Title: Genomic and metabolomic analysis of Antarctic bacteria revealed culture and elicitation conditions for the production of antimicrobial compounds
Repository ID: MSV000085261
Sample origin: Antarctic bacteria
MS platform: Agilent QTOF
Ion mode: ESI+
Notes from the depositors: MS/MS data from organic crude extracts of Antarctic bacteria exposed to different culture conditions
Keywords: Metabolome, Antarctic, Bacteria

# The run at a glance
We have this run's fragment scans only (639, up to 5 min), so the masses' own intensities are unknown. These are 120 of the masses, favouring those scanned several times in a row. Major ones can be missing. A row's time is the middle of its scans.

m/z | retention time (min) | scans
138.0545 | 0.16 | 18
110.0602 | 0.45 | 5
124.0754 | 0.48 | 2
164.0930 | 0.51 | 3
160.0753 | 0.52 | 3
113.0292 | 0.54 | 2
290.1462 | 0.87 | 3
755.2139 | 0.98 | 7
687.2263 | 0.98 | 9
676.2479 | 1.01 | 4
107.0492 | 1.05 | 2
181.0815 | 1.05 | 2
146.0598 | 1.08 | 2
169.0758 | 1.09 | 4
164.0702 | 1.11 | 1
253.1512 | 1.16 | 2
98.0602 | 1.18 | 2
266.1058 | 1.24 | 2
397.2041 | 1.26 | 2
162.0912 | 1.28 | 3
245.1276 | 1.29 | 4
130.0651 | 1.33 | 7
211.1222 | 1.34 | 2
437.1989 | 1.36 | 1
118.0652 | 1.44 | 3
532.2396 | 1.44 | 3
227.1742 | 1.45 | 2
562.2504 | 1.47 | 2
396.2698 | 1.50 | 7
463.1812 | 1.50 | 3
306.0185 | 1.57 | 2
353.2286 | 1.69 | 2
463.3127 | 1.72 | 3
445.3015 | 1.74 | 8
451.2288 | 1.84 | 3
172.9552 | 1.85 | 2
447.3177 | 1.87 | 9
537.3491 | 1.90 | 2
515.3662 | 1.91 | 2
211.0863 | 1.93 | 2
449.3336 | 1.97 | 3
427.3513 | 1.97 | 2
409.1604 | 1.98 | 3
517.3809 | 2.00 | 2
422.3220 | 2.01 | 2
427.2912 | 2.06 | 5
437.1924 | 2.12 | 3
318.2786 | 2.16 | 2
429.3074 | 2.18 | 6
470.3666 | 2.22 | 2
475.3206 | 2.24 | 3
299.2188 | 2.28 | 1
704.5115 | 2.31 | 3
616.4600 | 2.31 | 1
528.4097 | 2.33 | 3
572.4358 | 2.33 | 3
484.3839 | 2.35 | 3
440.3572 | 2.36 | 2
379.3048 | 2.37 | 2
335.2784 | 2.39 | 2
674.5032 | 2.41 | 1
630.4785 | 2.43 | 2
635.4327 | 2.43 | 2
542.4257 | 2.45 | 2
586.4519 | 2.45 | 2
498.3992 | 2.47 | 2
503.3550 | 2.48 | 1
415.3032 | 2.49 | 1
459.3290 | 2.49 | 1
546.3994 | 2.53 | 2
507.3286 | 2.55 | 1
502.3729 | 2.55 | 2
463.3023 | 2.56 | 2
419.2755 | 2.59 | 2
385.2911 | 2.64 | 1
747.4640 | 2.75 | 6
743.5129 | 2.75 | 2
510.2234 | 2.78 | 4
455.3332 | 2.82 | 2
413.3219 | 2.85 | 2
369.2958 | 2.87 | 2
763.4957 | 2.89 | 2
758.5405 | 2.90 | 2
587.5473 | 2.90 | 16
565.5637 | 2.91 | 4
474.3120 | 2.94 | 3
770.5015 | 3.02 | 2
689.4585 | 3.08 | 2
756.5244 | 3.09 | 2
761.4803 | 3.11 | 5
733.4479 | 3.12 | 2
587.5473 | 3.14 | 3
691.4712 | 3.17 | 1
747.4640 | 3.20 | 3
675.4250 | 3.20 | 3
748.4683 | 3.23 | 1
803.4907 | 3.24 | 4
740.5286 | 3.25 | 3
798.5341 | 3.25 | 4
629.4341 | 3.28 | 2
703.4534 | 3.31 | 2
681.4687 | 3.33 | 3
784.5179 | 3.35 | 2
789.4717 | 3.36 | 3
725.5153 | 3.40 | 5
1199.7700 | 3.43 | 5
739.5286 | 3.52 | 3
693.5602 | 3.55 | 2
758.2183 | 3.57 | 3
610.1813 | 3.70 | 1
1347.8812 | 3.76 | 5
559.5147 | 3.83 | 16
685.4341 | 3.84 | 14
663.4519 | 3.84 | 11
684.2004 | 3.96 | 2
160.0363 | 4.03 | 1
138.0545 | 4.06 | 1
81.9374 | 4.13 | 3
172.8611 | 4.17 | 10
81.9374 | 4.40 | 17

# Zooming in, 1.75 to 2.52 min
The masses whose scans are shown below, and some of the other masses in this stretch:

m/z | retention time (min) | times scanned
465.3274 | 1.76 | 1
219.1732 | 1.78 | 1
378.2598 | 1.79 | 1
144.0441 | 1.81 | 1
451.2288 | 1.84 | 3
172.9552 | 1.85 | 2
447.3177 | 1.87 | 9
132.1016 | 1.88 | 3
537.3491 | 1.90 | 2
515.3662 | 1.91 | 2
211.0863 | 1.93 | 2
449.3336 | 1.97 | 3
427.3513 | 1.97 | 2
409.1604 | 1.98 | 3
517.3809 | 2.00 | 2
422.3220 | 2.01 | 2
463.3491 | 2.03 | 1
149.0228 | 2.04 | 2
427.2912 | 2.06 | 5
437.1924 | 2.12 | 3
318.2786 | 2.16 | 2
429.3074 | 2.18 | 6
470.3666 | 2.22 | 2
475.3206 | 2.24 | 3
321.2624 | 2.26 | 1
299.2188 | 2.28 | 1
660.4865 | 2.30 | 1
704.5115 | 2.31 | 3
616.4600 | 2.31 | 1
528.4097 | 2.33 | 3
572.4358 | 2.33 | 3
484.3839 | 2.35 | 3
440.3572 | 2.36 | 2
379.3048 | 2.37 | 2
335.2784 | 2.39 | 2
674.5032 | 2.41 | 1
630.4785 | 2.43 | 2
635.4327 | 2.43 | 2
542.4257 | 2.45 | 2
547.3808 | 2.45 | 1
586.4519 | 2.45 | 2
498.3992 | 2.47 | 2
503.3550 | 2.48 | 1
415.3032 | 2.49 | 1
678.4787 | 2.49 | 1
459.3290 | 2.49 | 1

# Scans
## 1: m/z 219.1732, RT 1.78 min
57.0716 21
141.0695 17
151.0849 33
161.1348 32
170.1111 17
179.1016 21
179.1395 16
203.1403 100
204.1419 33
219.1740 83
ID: Composition C15H23O+; not identified further. This scan alone may not settle the call. Some main peaks are unassigned, so the spectrum may be mixed.

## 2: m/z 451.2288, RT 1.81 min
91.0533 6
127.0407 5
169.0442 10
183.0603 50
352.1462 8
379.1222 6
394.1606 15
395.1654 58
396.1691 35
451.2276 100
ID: Likely formula C22H36O8 ([M+Na]+, ion C22H36NaO8+). Another ion of the same compound would help confirm this. Confidence 0.84.
Annotated peaks: 451.2276 precursor; 395.1654 C18H28NaO8+ loss of C4H8; 183.0603 C7H12NaO4+; 91.0533 C7H7+

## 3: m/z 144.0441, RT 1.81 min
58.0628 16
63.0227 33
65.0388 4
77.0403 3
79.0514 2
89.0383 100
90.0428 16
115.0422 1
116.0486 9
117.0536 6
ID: Composition C9H6NO+; not identified further. Confidence 1.00.
Annotated peaks: 116.0486 C8H6N+ loss of CO; 89.0383 C7H5+ loss of C2HNO; 63.0227 C5H3+ loss of C4H3NO

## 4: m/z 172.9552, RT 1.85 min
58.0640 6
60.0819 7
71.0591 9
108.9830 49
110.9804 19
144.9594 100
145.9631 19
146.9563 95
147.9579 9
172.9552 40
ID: Likely inorganic or metal-containing ion. Confidence 0.80.

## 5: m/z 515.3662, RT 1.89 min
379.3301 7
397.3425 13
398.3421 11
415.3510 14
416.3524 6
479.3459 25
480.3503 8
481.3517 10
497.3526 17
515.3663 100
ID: Tentative composition C27H51N2O7+. Confidence 0.59.
Annotated peaks: 515.3663 precursor; 497.3526 C27H49N2O6+ loss of H2O; 479.3459 C27H47N2O5+ loss of 2 H2O; 415.3510 C23H47N2O4+; 397.3425 C23H45N2O3+; 379.3301 C23H43N2O2+

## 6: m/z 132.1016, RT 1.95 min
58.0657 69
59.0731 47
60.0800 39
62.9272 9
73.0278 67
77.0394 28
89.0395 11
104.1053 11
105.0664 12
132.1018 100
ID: Composition C6H14NO2+; not identified further. Confidence 1.00.
Structure candidates, most likely first: (2-hydroxy-3-oxopropyl)-trimethylazanium, C[N+](C)(C)CC(O)C=O as [M]+, p=18%; Beta-alanine betaine, C[N+](C)(C)CCC(=O)[O-] as [M+H]+, p=14%; not listed, p=68%
Annotated peaks: 132.1018 precursor; 104.1053 C5H14NO+ loss of CO; 73.0278 C3H5O2+ loss of C3H9N; 60.0800 C3H10N+ loss of C3H4O2; 58.0657 C3H8N+ loss of C3H6O2

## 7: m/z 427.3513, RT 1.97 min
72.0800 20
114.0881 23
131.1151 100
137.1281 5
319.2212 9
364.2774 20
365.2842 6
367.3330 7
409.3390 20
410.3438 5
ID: Tentative composition C24H47N2O4+.

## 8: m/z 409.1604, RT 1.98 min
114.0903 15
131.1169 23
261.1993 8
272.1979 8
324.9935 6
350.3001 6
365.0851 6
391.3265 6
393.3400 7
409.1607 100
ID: Tentative composition C22H26NaO6+. This scan alone may not settle the call.

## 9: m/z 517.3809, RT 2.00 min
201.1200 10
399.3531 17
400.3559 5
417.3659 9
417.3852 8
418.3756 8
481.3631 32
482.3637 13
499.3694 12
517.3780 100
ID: Neutral losses: H2O to 499.3694, 2 H2O to 481.3631. Formula: undetermined. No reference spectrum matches.

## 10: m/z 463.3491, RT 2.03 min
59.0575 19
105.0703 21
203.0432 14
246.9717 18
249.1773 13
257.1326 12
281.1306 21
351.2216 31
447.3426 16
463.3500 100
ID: Tentative composition C25H48N2NaO4+. Another ion of the same compound would help confirm this.

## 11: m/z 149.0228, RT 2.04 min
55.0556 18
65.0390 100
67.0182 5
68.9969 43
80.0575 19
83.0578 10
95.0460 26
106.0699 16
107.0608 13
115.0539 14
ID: Composition C8H5O3+; not identified further. Confidence 1.00.
Annotated peaks: 68.9969 C3HO2+ loss of C5H4O; 67.0182 C4H3O+ loss of C4H2O2; 65.0390 C5H5+ loss of C3O3

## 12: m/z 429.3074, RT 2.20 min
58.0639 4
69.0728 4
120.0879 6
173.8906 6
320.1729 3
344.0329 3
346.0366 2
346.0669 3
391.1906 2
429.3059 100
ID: Small ions: 58.0639 C3H8N+. Formula: undetermined. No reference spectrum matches.

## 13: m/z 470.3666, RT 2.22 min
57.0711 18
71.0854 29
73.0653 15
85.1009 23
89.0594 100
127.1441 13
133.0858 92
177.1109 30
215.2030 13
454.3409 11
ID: Tentatively CCCCCCCCCOCCOCCOCCOCCOCCOCCOCCO or a related isomer (C23H48O8, [M+NH4]+). Confidence 0.52. Likely class: Organooxygen compounds.
Structure candidates for C23H48O8 [M+NH4]+, most likely first: CCCCCCCCCOCCOCCOCCOCCOCCOCCOCCO, p=41%; CCC(C)CCCCCOCCOCCOCCOCCOCCOCCOCCO (in silico), p=3%; CC(C)CCCCCCOCCOCCOCCOCCOCCOCCOCCO (in silico), p=3%; not listed, p=53%
Annotated peaks: 177.1109 C8H17O4+; 133.0858 C6H13O3+; 89.0594 C4H9O2+; 85.1009 C6H13+; 73.0653 C4H9O+; 71.0854 C5H11+; 57.0711 C4H9+

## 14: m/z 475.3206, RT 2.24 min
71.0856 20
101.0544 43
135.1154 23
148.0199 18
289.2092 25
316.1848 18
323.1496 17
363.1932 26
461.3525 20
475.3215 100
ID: Appears at about the same time as scan 13, and the two masses fit one molecule, C23H48O8, as [M+NH4]+ there and [M+Na]+ here. So this ion is probably C23H48NaO8+.

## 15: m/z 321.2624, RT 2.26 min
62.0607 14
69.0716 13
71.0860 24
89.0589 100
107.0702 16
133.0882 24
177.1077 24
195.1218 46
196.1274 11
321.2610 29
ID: Likely formula C17H36O5 ([M+H]+, ion C17H37O5+). Confidence 0.93. Likely class: Organooxygen compounds.
Structure candidates for C17H36O5 [M+H]+, most likely first: 2-[2-[2-(2-nonoxyethoxy)ethoxy]ethoxy]ethanol, CCCCCCCCCOCCOCCOCCOCCO, p=49%; 2-[2-[2-[2-(7-methyloctoxy)ethoxy]ethoxy]ethoxy]ethanol, CC(C)CCCCCCOCCOCCOCCOCCO, p=4%; 2-[2-[2-[2-(2-methyloctoxy)ethoxy]ethoxy]ethoxy]ethanol, CCCCCCC(C)COCCOCCOCCOCCO, p=4%; 2-[2-[2-[2-(3-methyloctoxy)ethoxy]ethoxy]ethoxy]ethanol, CCCCCC(C)CCOCCOCCOCCOCCO, p=4%; 2-[2-[2-[2-(6-methyloctoxy)ethoxy]ethoxy]ethoxy]ethanol, CCC(C)CCCCCOCCOCCOCCOCCO, p=3%; not listed, p=36%
Annotated peaks: 321.2610 precursor; 195.1218 C8H19O5+; 107.0702 C4H11O3+; 71.0860 C5H11+

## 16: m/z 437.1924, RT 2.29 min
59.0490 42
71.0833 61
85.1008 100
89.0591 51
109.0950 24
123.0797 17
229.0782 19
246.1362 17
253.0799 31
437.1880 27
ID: Tentative composition C24H30NaO6+. Another ion of the same compound would help confirm this. Confidence 0.73.
Annotated peaks: 437.1880 precursor; 123.0797 C8H11O+; 85.1008 C6H13+; 59.0490 C3H7O+

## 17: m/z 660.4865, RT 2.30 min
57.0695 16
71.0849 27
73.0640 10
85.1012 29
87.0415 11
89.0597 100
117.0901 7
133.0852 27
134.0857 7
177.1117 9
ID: Tentatively CCCCCCCCCCOCCOCCOCCOCCOCCOCCOCCOCCOCCOCCOCCO or a related isomer (C32H66O12, [M+NH4]+). Confidence 0.59. Likely class: Organooxygen compounds.
Annotated peaks: 177.1117 C8H17O4+; 133.0852 C6H13O3+; 117.0901 C6H13O2+; 89.0597 C4H9O2+; 85.1012 C6H13+; 73.0640 C4H9O+; 71.0849 C5H11+; 57.0695 C4H9+

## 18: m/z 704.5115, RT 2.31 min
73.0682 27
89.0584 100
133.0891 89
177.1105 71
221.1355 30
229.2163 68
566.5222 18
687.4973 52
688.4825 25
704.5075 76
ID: Tentative composition C34H74NO13+. Confidence 0.58.
Annotated peaks: 704.5075 precursor; 688.4825 C33H70NO13+ loss of CH4; 229.2163 C14H29O2+; 221.1355 C10H21O5+; 177.1105 C8H17O4+; 89.0584 C4H9O2+

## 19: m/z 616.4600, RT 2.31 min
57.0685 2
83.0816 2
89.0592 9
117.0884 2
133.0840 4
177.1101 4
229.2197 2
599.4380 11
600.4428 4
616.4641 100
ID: Likely formula C30H62O11 ([M+NH4]+, ion C30H66NO11+). This scan alone may not settle the call. Confidence 0.78.
Structure candidates for C30H62O11 [M+NH4]+, most likely first: CCCCCCCCCCOCCOCCOCCOCCOCCOCCOCCOCCOCCOCCO, p=31%; CCCCCCCCCCCCOOCCOCCOCCOCCOCCOCCOCCOCCOCCO, p=10%; not listed, p=59%
Annotated peaks: 616.4641 precursor; 599.4380 C30H63O11+ loss of NH3; 177.1101 C8H17O4+; 133.0840 C6H13O3+; 89.0592 C4H9O2+; 57.0685 C4H9+

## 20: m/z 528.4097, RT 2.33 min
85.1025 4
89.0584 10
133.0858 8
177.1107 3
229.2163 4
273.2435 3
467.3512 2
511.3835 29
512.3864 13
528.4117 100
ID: Likely formula C26H54O9 ([M+NH4]+, ion C26H58NO9+). Confidence 0.92. Likely class: Organooxygen compounds.
Structure candidates for C26H54O9 [M+NH4]+, most likely first: CCCCCCCCCCOCCOCCOCCOCCOCCOCCOCCOCCO, p=49%; CC(C)CCCCCCCOCCOCCOCCOCCOCCOCCOCCOCCO, p=5%; not listed, p=46%
Annotated peaks: 528.4117 precursor; 511.3835 C26H55O9+ loss of NH3; 273.2435 C16H33O3+; 229.2163 C14H29O2+; 177.1107 C8H17O4+; 133.0858 C6H13O3+; 89.0584 C4H9O2+; 85.1025 C6H13+

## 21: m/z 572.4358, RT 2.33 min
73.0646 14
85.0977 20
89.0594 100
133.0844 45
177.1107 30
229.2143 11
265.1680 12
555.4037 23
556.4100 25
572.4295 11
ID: Likely formula C28H58O10 ([M+NH4]+, ion C28H62NO10+). Confidence 0.94. Likely class: Organooxygen compounds.
Structure candidates for C28H58O10 [M+NH4]+, most likely first: CCCCCCCCCCOCCOCCOCCOCCOCCOCCOCCOCCOCCO, p=53%; CC(C)CCCCCCCOCCOCCOCCOCCOCCOCCOCCOCCOCCO, p=4%; not listed, p=43%
Annotated peaks: 572.4295 precursor; 555.4037 C28H59O10+ loss of NH3; 229.2143 C14H29O2+; 177.1107 C8H17O4+; 133.0844 C6H13O3+; 89.0594 C4H9O2+; 73.0646 C4H9O+

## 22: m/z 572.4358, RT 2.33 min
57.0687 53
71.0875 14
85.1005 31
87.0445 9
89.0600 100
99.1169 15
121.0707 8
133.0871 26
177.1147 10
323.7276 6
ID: Composition C28H62NO10+; not identified further. Confidence 1.00. Likely class: Organooxygen compounds.
Annotated peaks: 99.1169 C7H15+; 89.0600 C4H9O2+; 87.0445 C4H7O2+; 85.1005 C6H13+; 57.0687 C4H9+

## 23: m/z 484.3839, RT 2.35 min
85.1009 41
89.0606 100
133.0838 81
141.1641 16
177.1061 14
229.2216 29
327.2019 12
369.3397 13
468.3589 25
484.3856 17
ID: Tentative composition C24H54NO8+. This scan alone may not settle the call.

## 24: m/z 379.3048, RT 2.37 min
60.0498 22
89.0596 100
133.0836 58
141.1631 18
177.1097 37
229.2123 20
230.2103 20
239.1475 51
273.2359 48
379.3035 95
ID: Tentative composition C20H43O6+. This scan alone may not settle the call.

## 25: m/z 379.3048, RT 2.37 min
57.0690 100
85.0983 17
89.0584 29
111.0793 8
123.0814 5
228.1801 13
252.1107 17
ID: Likely formula C20H42O6 ([M+H]+, ion C20H43O6+). Confidence 0.93. Likely class: Organooxygen compounds.
Structure candidates for C20H42O6 [M+H]+, most likely first: 2-[2-[2-[2-(2-decoxyethoxy)ethoxy]ethoxy]ethoxy]ethanol, CCCCCCCCCCOCCOCCOCCOCCOCCO, p=46%; not listed, p=54%
Annotated peaks: 123.0814 C8H11O+; 111.0793 C7H11O+; 89.0584 C4H9O2+; 57.0690 C4H9+

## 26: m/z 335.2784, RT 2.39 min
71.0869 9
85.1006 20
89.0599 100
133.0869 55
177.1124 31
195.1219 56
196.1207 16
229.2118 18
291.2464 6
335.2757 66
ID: Tentatively 2-[2-[2-(2-decoxyethoxy)ethoxy]ethoxy]ethanol, CCCCCCCCCCOCCOCCOCCOCCO or a related isomer (C18H38O5, [M+H]+). Confidence 0.54. Likely class: Organooxygen compounds.
Annotated peaks: 335.2757 precursor; 195.1219 C8H19O5+; 85.1006 C6H13+; 71.0869 C5H11+

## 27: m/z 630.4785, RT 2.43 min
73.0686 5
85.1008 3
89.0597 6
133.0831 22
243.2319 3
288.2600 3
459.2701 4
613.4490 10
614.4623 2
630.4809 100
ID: Tentative composition C31H68NO11+.

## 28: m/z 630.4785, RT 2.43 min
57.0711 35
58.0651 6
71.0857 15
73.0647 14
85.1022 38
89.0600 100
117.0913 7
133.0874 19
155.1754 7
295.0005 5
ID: Tentatively CCCCCCCCCCCOCCOCCOCCOCCOCCOCCOCCOCCOCCOCCO or a related isomer (C31H64O11, [M+NH4]+). Confidence 0.59. Likely class: Organooxygen compounds.
Annotated peaks: 117.0913 C6H13O2+; 89.0600 C4H9O2+; 85.1022 C6H13+; 73.0647 C4H9O+; 71.0857 C5H11+; 57.0711 C4H9+

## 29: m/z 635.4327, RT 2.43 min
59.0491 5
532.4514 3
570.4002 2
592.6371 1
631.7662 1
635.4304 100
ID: Appears at about the same time as scan 28, and the two masses fit one molecule, C31H64O11, as [M+NH4]+ there and [M+Na]+ here. The ion is then C31H64NaO11+.
Annotated peaks: 635.4304 precursor; 59.0491 C3H7O+

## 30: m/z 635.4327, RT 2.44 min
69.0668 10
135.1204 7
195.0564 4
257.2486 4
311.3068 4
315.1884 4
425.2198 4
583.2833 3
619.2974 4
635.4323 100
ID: Comes out with scan 28, and together they fit one molecule, C31H64O11, as [M+NH4]+ there and [M+Na]+ here. That would make the ion C31H64NaO11+.

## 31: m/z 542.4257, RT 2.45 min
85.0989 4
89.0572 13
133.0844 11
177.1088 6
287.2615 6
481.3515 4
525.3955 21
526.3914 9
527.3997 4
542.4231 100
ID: Composition C27H60NO9+; not identified further. This scan alone may not settle the call. Confidence 0.93.
Annotated peaks: 542.4231 precursor; 526.3914 C26H56NO9+ loss of CH4; 525.3955 C27H57O9+ loss of NH3; 133.0844 C6H13O3+

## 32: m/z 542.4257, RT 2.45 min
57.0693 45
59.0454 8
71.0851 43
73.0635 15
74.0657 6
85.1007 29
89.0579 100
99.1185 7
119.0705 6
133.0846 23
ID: Tentatively CCCCCCCCCCCOCCOCCOCCOCCOCCOCCOCCOCCO or a related isomer (C27H56O9, [M+NH4]+). Confidence 0.58. Likely class: Organooxygen compounds.
Annotated peaks: 133.0846 C6H13O3+; 119.0705 C5H11O3+; 89.0579 C4H9O2+; 85.1007 C6H13+; 73.0635 C4H9O+; 71.0851 C5H11+; 57.0693 C4H9+

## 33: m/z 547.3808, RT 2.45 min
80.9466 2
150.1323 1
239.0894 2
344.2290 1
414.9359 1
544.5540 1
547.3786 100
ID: Comes out with scan 32, and the two masses fit one molecule, C27H56O9, as [M+NH4]+ there and [M+Na]+ here. The ion is then C27H56NaO9+.

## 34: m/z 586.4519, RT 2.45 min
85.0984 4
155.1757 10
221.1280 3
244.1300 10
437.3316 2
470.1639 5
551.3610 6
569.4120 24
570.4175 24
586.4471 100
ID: Tentative composition C29H64NO10+. This scan alone may not settle the call.

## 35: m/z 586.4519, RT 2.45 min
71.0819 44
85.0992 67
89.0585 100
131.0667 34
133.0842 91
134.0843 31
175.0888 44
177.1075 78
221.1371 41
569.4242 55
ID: Composition C29H64NO10+; not identified further. This scan alone may not settle the call. Some main peaks are unassigned, so the spectrum may be mixed.

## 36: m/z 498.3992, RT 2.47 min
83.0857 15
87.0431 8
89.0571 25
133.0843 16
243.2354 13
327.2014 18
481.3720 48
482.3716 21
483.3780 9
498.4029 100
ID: Composition C25H56NO8+; not identified further. Confidence 0.90.
Annotated peaks: 498.4029 precursor; 482.3716 C24H52NO8+ loss of CH4; 481.3720 C25H53O8+ loss of NH3; 327.2014 C14H31O8+; 133.0843 C6H13O3+; 87.0431 C4H7O2+; 83.0857 C6H11+

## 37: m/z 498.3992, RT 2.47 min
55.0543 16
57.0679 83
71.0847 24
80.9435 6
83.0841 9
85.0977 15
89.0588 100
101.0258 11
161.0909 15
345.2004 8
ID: Likely formula C25H52O8 ([M+NH4]+, ion C25H56NO8+). This scan alone may not settle the call. Confidence 0.70.
Structure candidates for C25H52O8 [M+NH4]+, most likely first: CCCCCCCCCCCOCCOCCOCCOCCOCCOCCOCCO, p=24%; CCCCCCCOCCOCCOCCOCCOCCOCCOCCOCCCC, p=4%; not listed, p=72%
Annotated peaks: 89.0588 C4H9O2+; 83.0841 C6H11+; 71.0847 C5H11+; 55.0543 C4H7+

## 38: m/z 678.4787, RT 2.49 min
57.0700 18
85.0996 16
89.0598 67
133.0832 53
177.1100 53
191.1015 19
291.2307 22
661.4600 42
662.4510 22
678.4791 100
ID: Tentative composition C35H68NO11+. Confidence 0.68.
Annotated peaks: 678.4791 precursor; 662.4510 C34H64NO11+ loss of CH4; 291.2307 C19H31O2+; 177.1100 C8H17O4+; 89.0598 C4H9O2+; 85.0996 C6H13+; 57.0700 C4H9+

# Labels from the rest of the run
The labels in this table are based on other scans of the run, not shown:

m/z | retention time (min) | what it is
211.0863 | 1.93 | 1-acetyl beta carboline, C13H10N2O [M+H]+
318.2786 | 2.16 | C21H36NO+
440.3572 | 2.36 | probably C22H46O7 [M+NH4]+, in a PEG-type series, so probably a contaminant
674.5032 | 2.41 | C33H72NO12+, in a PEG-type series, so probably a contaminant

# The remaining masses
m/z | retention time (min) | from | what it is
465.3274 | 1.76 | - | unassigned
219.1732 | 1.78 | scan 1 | probably C15H23O+ (the spectrum may be mixed)
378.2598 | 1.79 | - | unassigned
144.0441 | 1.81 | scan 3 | C9H6NO+
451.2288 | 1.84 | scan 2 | probably C22H36O8 [M+Na]+
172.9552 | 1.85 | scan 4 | probably an inorganic or metal-containing ion
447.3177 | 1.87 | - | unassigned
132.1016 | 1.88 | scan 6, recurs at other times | C6H14NO2+ (perhaps background, or a peak's tail)
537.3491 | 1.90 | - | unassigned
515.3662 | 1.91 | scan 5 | tentatively C27H51N2O7+
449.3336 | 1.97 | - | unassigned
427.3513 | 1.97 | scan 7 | tentatively C24H47N2O4+
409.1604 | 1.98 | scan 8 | tentatively C22H26NaO6+
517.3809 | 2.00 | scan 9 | unassigned
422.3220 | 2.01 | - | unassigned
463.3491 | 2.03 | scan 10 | tentatively C25H48N2NaO4+
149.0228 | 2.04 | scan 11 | C8H5O3+
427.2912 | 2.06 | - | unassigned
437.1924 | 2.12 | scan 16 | tentatively C24H30NaO6+
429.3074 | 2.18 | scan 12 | unassigned
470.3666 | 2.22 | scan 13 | tentatively CCCCCCCCCOCCOCCOCCOCCOCCOCCOCCO or an isomer, C23H48O8 [M+NH4]+, usually a lab contaminant
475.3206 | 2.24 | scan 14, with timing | probably [M+Na]+ of the molecule that gives 470.3666 (tentatively CCCCCCCCCOCCOCCOCCOCCOCCOCCOCCO or an isomer), usually a lab contaminant
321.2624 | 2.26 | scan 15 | probably C17H36O5 [M+H]+
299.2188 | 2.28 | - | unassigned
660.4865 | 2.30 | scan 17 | tentatively CCCCCCCCCCOCCOCCOCCOCCOCCOCCOCCOCCOCCOCCOCCO or an isomer, C32H66O12 [M+NH4]+, usually a lab contaminant
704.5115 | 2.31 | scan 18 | tentatively C34H74NO13+, in a PEG-type series, so probably a contaminant
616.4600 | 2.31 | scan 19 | probably C30H62O11 [M+NH4]+, in a PEG-type series, so probably a contaminant
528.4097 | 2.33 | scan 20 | probably C26H54O9 [M+NH4]+, in a PEG-type series, so probably a contaminant
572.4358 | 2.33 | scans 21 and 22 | probably C28H58O10 [M+NH4]+, in a PEG-type series, so probably a contaminant
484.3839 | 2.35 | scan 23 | tentatively C24H54NO8+, in a PEG-type series, so probably a contaminant
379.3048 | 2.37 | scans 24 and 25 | probably C20H42O6 [M+H]+
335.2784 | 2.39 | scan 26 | tentatively 2-[2-[2-(2-decoxyethoxy)ethoxy]ethoxy]ethanol or an isomer, C18H38O5 [M+H]+, usually a lab contaminant
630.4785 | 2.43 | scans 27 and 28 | tentatively CCCCCCCCCCCOCCOCCOCCOCCOCCOCCOCCOCCOCCOCCO or an isomer, C31H64O11 [M+NH4]+, usually a lab contaminant
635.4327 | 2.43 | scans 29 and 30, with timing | probably [M+Na]+ of the molecule that gives 630.4785 (tentatively CCCCCCCCCCCOCCOCCOCCOCCOCCOCCOCCOCCOCCOCCO or an isomer), usually a lab contaminant
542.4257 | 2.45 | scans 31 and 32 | tentatively CCCCCCCCCCCOCCOCCOCCOCCOCCOCCOCCOCCO or an isomer, C27H56O9 [M+NH4]+, usually a lab contaminant
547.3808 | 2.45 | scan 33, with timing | probably [M+Na]+ of the molecule that gives 542.4257 (tentatively CCCCCCCCCCCOCCOCCOCCOCCOCCOCCOCCOCCO or an isomer), usually a lab contaminant
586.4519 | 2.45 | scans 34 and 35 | tentatively C29H64NO10+, in a PEG-type series, so probably a contaminant
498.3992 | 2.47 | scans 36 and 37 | probably C25H52O8 [M+NH4]+, in a PEG-type series, so probably a contaminant
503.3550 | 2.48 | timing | probably [M+Na]+ of the molecule that gives 498.3992 (C25H52O8), in a PEG-type series, so probably a contaminant
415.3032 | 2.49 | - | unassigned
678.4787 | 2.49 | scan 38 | tentatively C35H68NO11+
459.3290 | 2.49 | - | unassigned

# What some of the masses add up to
- At 2.22 min, 2 masses probably come from one molecule, tentatively CCCCCCCCCOCCOCCOCCOCCOCCOCCOCCO or an isomer (C23H48O8), usually a lab contaminant: 470.3666 [M+NH4]+ and 475.3206 [M+Na]+.
- At 2.43 min, 2 masses probably come from one molecule, tentatively CCCCCCCCCCCOCCOCCOCCOCCOCCOCCOCCOCCOCCOCCO or an isomer (C31H64O11), usually a lab contaminant: 630.4785 [M+NH4]+ and 635.4327 [M+Na]+.
- At 2.45 min, 2 masses probably come from one molecule, tentatively CCCCCCCCCCCOCCOCCOCCOCCOCCOCCOCCOCCO or an isomer (C27H56O9), usually a lab contaminant: 542.4257 [M+NH4]+ and 547.3808 [M+Na]+.
- At 2.47 min, 2 masses probably come from one molecule, C25H52O8, in a PEG-type series, so probably a contaminant: 498.3992 [M+NH4]+ and 503.3550 [M+Na]+.